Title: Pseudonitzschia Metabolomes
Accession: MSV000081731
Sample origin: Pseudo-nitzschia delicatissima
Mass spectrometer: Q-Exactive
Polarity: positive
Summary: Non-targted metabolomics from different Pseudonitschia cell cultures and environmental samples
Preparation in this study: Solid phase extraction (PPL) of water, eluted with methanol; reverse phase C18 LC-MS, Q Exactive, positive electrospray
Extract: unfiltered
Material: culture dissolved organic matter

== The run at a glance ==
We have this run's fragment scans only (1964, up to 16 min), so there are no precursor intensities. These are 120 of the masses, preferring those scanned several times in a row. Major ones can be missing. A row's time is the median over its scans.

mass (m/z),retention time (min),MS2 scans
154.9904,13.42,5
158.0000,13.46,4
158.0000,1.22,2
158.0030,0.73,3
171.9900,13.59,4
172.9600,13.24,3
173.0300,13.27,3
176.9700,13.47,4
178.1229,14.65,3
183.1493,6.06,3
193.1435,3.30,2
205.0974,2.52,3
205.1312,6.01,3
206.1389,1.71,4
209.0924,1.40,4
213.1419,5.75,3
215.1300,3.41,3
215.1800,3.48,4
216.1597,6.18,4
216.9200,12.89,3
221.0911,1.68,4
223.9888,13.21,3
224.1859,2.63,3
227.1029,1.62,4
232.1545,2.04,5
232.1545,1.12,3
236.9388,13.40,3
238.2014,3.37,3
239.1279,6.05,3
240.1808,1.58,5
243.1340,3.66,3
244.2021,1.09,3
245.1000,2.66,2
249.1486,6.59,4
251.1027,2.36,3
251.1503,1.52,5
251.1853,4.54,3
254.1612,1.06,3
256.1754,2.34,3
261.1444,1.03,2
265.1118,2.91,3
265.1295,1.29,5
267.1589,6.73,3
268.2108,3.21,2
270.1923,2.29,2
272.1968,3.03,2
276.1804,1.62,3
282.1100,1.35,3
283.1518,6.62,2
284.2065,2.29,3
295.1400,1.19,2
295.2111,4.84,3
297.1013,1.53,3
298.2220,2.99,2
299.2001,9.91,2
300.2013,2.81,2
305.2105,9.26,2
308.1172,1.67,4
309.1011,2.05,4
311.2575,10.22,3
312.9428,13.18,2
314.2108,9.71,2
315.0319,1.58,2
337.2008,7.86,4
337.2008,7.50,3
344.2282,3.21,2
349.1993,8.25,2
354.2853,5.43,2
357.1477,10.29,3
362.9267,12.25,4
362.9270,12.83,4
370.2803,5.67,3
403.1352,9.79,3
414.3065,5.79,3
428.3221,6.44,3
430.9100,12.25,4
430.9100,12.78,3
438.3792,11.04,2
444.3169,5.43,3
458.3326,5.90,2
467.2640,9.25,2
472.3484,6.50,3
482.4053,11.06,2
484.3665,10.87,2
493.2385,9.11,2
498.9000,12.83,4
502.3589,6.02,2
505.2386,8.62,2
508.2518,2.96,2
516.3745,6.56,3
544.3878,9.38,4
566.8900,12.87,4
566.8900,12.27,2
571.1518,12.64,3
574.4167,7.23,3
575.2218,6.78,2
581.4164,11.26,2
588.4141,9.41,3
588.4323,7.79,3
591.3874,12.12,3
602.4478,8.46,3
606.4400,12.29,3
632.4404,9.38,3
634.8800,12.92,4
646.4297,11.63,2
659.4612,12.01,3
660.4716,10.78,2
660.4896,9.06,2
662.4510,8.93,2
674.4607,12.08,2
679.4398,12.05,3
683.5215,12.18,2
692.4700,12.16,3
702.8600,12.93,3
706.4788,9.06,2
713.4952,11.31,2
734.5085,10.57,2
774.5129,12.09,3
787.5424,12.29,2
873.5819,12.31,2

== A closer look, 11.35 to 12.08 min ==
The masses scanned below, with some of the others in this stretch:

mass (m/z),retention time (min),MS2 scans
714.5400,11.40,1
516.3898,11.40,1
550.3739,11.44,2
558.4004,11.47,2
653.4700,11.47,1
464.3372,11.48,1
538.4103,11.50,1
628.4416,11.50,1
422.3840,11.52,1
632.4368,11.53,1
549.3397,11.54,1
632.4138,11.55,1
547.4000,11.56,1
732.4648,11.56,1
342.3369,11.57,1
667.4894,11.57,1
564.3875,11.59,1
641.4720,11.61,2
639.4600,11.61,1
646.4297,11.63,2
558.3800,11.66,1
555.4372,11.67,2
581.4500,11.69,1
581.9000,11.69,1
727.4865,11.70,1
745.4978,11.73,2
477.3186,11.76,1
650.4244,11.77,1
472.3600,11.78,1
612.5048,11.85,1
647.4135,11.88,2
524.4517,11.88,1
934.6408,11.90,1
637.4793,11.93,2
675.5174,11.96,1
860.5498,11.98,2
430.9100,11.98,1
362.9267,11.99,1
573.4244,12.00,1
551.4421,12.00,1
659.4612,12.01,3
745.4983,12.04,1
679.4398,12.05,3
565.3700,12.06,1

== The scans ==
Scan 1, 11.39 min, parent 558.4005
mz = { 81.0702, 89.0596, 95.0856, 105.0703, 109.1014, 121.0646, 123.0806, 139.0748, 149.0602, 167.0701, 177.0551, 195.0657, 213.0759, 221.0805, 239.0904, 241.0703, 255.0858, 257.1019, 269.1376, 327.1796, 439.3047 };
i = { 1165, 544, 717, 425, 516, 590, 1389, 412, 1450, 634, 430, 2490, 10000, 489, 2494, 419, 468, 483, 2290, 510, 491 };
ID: Tentative composition C30H56NO8+.
Peak formulas, by exact mass: 81.0702 = C6H9+ | 95.0856 = C7H11+ | 105.0703 = C8H9+ | 109.1014 = C8H13+ | 121.0646 = C8H9O+ | 123.0806 = C8H11O+ | 139.0748 = C8H11O2+ | 149.0602 = C9H9O2+ | 167.0701 = C9H11O3+ | 177.0551 = C10H9O3+ | 195.0657 = C10H11O4+ | 213.0759 = C10H13O5+ | 221.0805 = C12H13O4+ | 241.0703 = C11H13O6+ | 255.0858 = C12H15O6+ | 257.1019 = C12H17O6+ | 269.1376 = C14H21O5+ | 327.1796 = C17H27O6+ | 439.3047 = C25H43O6+ (loss of C5H13NO2)

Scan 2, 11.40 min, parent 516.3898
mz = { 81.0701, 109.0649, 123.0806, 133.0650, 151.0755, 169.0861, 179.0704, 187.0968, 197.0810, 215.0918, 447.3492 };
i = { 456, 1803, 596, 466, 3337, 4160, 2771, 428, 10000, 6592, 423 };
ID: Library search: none. Formula candidates: C28H54NO7+ 0.89. Assuming C28H54NO7+: assigned ions: 215.0918 C10H15O5+, 197.0810 C10H13O4+, 187.0968 C9H15O4+, 179.0704 C10H11O3+, 169.0861 C9H13O3+, 151.0755 C9H11O2+, 133.0650 C9H9O+, 123.0806 C8H11O+, 109.0649 C7H9O+, 81.0701 C6H9+.

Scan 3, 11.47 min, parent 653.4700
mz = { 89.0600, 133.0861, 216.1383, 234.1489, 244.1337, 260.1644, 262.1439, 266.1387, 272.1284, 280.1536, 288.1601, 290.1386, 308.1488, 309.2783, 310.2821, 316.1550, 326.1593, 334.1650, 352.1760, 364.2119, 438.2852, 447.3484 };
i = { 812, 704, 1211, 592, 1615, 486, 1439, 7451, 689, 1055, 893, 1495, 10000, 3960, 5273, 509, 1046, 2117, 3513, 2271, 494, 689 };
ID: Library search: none. Formula: undetermined. Low-mass fragments fit 133.0861 C6H13O3+, 89.0600 C4H9O2+.

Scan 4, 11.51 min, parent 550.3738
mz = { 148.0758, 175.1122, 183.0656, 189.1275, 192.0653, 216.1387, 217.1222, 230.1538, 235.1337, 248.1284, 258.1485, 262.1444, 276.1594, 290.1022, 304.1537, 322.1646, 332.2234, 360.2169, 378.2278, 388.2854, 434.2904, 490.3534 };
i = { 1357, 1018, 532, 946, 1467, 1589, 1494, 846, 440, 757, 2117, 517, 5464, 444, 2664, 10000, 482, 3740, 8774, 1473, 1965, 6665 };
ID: Tentative composition C31H52NO7+.
Peak formulas, by exact mass: 148.0758 = C9H10NO+ | 175.1122 = C12H15O+ | 183.0656 = C9H11O4+ | 189.1275 = C13H17O+ | 192.0653 = C10H10NO3+ | 216.1387 = C14H18NO+ | 217.1222 = C14H17O2+ | 230.1538 = C15H20NO+ | 235.1337 = C14H19O3+ | 248.1284 = C14H18NO3+ | 258.1485 = C16H20NO2+ | 262.1444 = C15H20NO3+ | 276.1594 = C16H22NO3+ | 290.1022 = C15H16NO5+ | 304.1537 = C17H22NO4+ | 322.1646 = C17H24NO5+ | 332.2234 = C20H30NO3+ | 360.2169 = C21H30NO4+ (loss of C10H22O3) | 378.2278 = C21H32NO5+ (loss of C10H20O2) | 388.2854 = C24H38NO3+ (loss of C7H14O4) | 434.2904 = C25H40NO5+ (loss of C6H12O2) | 490.3534 = C29H48NO5+ (loss of C2H4O2)

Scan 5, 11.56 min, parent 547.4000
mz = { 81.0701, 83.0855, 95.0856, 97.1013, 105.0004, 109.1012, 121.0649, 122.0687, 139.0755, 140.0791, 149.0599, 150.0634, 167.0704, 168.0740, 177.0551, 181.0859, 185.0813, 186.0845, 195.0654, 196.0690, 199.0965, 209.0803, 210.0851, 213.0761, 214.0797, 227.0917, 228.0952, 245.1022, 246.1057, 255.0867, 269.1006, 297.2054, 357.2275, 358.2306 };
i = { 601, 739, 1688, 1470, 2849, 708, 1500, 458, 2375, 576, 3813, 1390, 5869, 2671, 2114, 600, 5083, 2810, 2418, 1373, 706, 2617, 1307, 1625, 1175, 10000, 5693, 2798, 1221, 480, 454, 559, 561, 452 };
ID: Tentative composition C33H55O6+.
Peak formulas, by exact mass: 81.0701 = C6H9+ | 83.0855 = C6H11+ | 95.0856 = C7H11+ | 97.1013 = C7H13+ | 109.1012 = C8H13+ | 121.0649 = C8H9O+ | 139.0755 = C8H11O2+ | 149.0599 = C9H9O2+ | 167.0704 = C9H11O3+ | 177.0551 = C10H9O3+ | 181.0859 = C10H13O3+ | 185.0813 = C9H13O4+ | 195.0654 = C10H11O4+ | 199.0965 = C10H15O4+ | 209.0803 = C11H13O4+ | 213.0761 = C10H13O5+ | 227.0917 = C11H15O5+ | 245.1022 = C11H17O6+ | 255.0867 = C12H15O6+ | 297.2054 = C17H29O4+ | 357.2275 = C19H33O6+ (loss of C14H22)
Candidates for C33H54O6 [M+H]+, with the chance of each: COC(=O)CCCCCCCCCCCCCCCCCCCCCOC(=O)C=Cc1ccc(O)c(OC)c1 (14%) | something else (86%)

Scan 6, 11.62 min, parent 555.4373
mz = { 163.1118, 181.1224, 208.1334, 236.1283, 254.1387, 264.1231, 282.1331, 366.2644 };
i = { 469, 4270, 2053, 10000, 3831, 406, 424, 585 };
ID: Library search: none. Formula candidates: C31H59N2O6+ 0.81. Top candidate: [M+NH4]+ of C31H55NO6. Assuming C31H59N2O6+: assigned ions: 366.2644 C21H36NO4+, 282.1331 C14H20NO5+, 264.1231 C14H18NO4+, 254.1387 C13H20NO4+, 236.1283 C13H18NO3+, 208.1334 C12H18NO2+, 181.1224 C11H17O2+, 163.1118 C11H15O+.

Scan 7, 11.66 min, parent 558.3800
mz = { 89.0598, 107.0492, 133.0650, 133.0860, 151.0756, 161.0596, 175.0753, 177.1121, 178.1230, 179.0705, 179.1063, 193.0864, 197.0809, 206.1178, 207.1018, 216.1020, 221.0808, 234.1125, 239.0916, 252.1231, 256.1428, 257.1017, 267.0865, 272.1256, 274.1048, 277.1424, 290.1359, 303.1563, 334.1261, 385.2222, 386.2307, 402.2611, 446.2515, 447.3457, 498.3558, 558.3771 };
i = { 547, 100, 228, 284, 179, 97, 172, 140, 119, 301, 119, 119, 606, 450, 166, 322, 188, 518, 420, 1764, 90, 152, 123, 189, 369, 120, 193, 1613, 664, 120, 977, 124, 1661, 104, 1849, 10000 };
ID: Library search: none. Formula: undetermined. Low-mass fragments fit 133.0860 C6H13O3+, 107.0492 C7H7O+, 89.0598 C4H9O2+. Commonly read as 133.0860 (polyethylene glycol unit), 89.0598 (polyethylene glycol unit), though other structures fit.

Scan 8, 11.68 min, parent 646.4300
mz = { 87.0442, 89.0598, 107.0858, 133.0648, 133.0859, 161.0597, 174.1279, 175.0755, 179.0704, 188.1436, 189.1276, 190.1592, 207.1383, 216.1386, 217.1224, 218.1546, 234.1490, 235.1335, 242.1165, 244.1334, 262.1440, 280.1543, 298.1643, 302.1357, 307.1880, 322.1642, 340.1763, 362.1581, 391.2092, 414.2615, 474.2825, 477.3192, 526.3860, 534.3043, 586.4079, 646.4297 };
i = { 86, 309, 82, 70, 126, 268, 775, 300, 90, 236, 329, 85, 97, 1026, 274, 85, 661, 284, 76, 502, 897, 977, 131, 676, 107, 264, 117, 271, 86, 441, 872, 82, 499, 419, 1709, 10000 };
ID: C35H61NNaO8+; most likely C35H61NO8 as [M+Na]+. No structure assigned.
Peak formulas, by exact mass: 87.0442 = C4H7O2+ | 107.0858 = C8H11+ | 133.0648 = C9H9O+ | 161.0597 = C10H9O2+ | 174.1279 = C12H16N+ | 175.0755 = C11H11O2+ | 179.0704 = C10H11O3+ | 188.1436 = C13H18N+ | 189.1276 = C13H17O+ | 190.1592 = C13H20N+ | 207.1383 = C13H19O2+ | 216.1386 = C14H18NO+ | 217.1224 = C14H17O2+ | 218.1546 = C14H20NO+ | 234.1490 = C14H20NO2+ | 235.1335 = C14H19O3+ | 244.1334 = C15H18NO2+ | 262.1440 = C15H20NO3+ | 280.1543 = C15H22NO4+ | 298.1643 = C15H24NO5+ | 302.1357 = C15H21NNaO4+ | 307.1880 = C16H28NaO4+ | 322.1642 = C17H24NO5+ | 340.1763 = C17H26NO6+ | 362.1581 = C17H25NNaO6+ | 391.2092 = C20H32NaO6+ | 414.2615 = C23H37NNaO4+ | 474.2825 = C25H41NNaO6+ (loss of C10H20O2) | 477.3192 = C26H46NaO6+ (loss of C9H15NO2) | 526.3860 = C31H53NNaO4+ (loss of C4H8O4) | 534.3043 = C27H45NNaO8+ (loss of C8H16) | 586.4079 = C33H57NNaO6+ (loss of C2H4O2) | 646.4297 = precursor

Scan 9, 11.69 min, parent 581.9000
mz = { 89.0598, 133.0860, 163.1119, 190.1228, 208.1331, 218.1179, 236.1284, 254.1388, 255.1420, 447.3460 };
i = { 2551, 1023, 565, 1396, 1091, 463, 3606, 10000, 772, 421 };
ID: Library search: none. Formula: undetermined. Low-mass fragments fit 163.1119 C11H15O+, 133.0860 C6H13O3+, 89.0598 C4H9O2+. Commonly read as 89.0598 (polyethylene glycol unit), though other structures fit.

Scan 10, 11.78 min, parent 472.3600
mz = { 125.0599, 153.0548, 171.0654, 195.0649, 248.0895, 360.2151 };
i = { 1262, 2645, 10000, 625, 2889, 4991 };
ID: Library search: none. Formula: undetermined. Low-mass fragments fit 171.0654 C8H11O4+, 153.0548 C8H9O3+, 125.0599 C7H9O2+.

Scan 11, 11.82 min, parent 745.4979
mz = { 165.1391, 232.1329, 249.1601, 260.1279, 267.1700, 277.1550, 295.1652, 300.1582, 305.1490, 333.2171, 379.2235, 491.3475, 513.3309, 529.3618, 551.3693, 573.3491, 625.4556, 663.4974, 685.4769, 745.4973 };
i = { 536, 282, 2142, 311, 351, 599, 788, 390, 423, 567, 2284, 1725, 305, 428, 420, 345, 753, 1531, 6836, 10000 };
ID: C40H70N2NaO9+; most likely C40H70N2O9 as [M+Na]+. No structure assigned.
Peak formulas, by exact mass: 165.1391 = C10H17N2+ | 232.1329 = C14H18NO2+ | 249.1601 = C14H21N2O2+ | 260.1279 = C15H18NO3+ | 267.1700 = C14H23N2O3+ | 277.1550 = C15H21N2O3+ | 295.1652 = C15H23N2O4+ | 300.1582 = C16H23NNaO3+ | 305.1490 = C16H21N2O4+ | 333.2171 = C19H29N2O3+ | 513.3309 = C28H46N2NaO5+ | 529.3618 = C29H50N2NaO5+ | 663.4974 = C38H67N2O7+ (loss of C2H3NaO2) | 685.4769 = C38H66N2NaO7+ (loss of C2H4O2) | 745.4973 = precursor

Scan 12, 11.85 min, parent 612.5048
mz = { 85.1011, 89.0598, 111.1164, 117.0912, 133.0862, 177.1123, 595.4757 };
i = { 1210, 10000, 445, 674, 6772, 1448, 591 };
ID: Tentatively CCCCCCCCCCCCCCCCOCCOCCOCCOCCOCCOCCOCCOCCO or a related isomer (C32H66O9, [M+NH4]+).
Peak formulas, by exact mass: 85.1011 = C6H13+ | 111.1164 = C8H15+ | 117.0912 = C6H13O2+

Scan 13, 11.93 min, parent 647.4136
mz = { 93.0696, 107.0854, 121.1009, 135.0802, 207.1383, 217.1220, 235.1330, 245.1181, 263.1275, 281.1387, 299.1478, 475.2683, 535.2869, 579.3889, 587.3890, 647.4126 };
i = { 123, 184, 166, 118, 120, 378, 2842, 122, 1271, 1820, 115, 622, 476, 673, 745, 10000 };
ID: Tentative composition C35H60NaO9+.
Peak formulas, by exact mass: 93.0696 = C7H9+ | 107.0854 = C8H11+ | 121.1009 = C9H13+ | 135.0802 = C9H11O+ | 207.1383 = C13H19O2+ | 217.1220 = C14H17O2+ | 235.1330 = C14H19O3+ | 245.1181 = C15H17O3+ | 263.1275 = C15H19O4+ | 281.1387 = C15H21O5+ | 299.1478 = C13H24NaO6+ | 475.2683 = C25H40NaO7+ (loss of C10H20O2) | 535.2869 = C27H44NaO9+ (loss of C8H16) | 647.4126 = precursor

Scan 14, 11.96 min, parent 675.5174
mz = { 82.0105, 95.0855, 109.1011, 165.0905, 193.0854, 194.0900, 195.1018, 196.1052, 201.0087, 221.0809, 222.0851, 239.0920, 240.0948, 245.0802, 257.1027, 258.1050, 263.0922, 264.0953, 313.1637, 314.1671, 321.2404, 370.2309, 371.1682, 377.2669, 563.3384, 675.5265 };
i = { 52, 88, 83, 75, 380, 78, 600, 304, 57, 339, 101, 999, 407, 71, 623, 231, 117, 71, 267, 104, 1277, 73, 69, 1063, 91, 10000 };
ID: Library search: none. Formula: undetermined. Low-mass fragments fit 109.1011 C8H13+, 95.0855 C7H11+.

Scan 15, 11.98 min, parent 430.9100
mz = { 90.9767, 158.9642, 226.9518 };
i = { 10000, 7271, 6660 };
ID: Reads as salt cluster ion.

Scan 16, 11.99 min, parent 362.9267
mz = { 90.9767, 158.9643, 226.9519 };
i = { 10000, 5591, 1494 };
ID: Reads as salt cluster ion.

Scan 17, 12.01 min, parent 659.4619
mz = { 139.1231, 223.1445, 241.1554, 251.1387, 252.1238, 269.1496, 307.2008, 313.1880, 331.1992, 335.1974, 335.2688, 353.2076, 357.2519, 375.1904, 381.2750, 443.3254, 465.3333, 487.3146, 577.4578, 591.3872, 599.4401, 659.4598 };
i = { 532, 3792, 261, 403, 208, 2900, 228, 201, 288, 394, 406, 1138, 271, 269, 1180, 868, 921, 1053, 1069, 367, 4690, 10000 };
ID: C36H64N2NaO7+; most likely C36H64N2O7 as [M+Na]+. No structure assigned.
Peak formulas, by exact mass: 139.1231 = C8H15N2+ | 223.1445 = C12H19N2O2+ | 241.1554 = C12H21N2O3+ | 251.1387 = C13H19N2O3+ | 252.1238 = C13H18NO4+ | 269.1496 = C13H21N2O4+ | 307.2008 = C17H27N2O3+ | 313.1880 = C17H26N2NaO2+ | 331.1992 = C17H28N2NaO3+ | 335.2688 = C20H35N2O2+ | 357.2519 = C20H34N2NaO2+ | 375.1904 = C18H28N2NaO5+ | 381.2750 = C21H37N2O4+ | 443.3254 = C25H44N2NaO3+ | 487.3146 = C26H44N2NaO5+ (loss of C10H20O2) | 599.4401 = C34H60N2NaO5+ (loss of C2H4O2) | 659.4598 = precursor

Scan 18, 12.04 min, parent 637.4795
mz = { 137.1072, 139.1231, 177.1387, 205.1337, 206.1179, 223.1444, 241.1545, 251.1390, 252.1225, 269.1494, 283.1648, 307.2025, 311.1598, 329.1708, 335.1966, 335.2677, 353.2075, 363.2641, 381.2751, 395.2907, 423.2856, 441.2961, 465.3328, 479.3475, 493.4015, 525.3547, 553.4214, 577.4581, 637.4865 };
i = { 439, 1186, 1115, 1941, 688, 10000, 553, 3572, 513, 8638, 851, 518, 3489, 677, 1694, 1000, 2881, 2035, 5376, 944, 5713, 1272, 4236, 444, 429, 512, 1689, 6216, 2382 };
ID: C36H65N2O7+; most likely C36H64N2O7 as [M+H]+. No structure assigned. This ion alone may not settle the call.
Peak formulas, by exact mass: 137.1072 = C8H13N2+ | 139.1231 = C8H15N2+ | 177.1387 = C11H17N2+ | 205.1337 = C12H17N2O+ | 206.1179 = C12H16NO2+ | 223.1444 = C12H19N2O2+ | 241.1545 = C12H21N2O3+ | 251.1390 = C13H19N2O3+ | 252.1225 = C13H18NO4+ | 269.1494 = C13H21N2O4+ | 283.1648 = C14H23N2O4+ | 307.2025 = C17H27N2O3+ | 311.1598 = C15H23N2O5+ | 329.1708 = C15H25N2O6+ | 335.1966 = C18H27N2O4+ | 353.2075 = C18H29N2O5+ | 363.2641 = C21H35N2O3+ | 381.2751 = C21H37N2O4+ | 395.2907 = C22H39N2O4+ | 423.2856 = C23H39N2O5+ | 441.2961 = C23H41N2O6+ (loss of C13H24O) | 465.3328 = C26H45N2O5+ (loss of C10H20O2) | 479.3475 = C27H47N2O5+ (loss of C9H18O2) | 493.4015 = C29H53N2O4+ (loss of C7H12O3) | 525.3547 = C28H49N2O7+ (loss of C8H16) | 553.4214 = C31H57N2O6+ (loss of C5H8O) | 577.4581 = C34H61N2O5+ (loss of C2H4O2) | 637.4865 = precursor

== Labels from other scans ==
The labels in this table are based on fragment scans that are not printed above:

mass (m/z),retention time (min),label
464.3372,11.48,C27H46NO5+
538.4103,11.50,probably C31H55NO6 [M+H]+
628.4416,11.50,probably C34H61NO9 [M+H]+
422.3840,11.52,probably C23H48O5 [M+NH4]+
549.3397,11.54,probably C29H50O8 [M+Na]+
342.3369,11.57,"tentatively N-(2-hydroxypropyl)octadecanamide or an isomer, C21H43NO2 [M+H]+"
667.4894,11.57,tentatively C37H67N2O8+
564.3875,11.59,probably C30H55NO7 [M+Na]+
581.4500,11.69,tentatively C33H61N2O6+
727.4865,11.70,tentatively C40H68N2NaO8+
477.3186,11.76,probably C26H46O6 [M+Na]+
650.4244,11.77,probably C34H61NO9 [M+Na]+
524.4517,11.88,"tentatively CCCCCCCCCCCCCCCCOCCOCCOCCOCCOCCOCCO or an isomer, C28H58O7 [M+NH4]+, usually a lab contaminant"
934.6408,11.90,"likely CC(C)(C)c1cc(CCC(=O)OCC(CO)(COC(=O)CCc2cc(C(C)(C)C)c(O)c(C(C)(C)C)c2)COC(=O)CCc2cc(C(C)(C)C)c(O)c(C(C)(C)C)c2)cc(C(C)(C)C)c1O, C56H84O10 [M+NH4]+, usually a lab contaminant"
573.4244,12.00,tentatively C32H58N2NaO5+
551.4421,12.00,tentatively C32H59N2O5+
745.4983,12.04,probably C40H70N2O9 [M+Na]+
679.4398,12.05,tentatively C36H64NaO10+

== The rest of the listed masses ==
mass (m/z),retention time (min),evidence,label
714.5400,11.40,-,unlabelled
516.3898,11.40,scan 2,unlabelled
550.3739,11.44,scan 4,tentatively C31H52NO7+
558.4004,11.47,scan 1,tentatively C30H56NO8+
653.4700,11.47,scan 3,unlabelled
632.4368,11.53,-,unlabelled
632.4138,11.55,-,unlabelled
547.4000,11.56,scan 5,tentatively C33H55O6+
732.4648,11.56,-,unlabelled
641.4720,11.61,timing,probably [M+NH4]+ of the molecule that gives 646.4297 (C35H61NO8)
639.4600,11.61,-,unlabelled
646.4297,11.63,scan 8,probably C35H61NO8 [M+Na]+
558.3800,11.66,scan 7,unlabelled
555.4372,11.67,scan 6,unlabelled
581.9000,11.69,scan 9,unlabelled
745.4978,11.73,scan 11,probably C40H70N2O9 [M+Na]+
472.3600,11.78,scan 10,unlabelled
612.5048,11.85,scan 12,"tentatively CCCCCCCCCCCCCCCCOCCOCCOCCOCCOCCOCCOCCOCCO or an isomer, C32H66O9 [M+NH4]+, usually a lab contaminant"
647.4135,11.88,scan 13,tentatively C35H60NaO9+
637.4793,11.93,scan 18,probably C36H64N2O7 [M+H]+
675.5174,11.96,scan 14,unlabelled
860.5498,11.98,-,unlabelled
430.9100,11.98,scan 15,probably a salt cluster ion
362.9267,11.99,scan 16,probably a salt cluster ion
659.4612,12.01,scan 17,probably C36H64N2O7 [M+Na]+
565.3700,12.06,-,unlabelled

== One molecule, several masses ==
- At 11.63 min, 2 masses probably come from one molecule, C35H61NO8: 646.4297 [M+Na]+ and 641.4720 [M+NH4]+.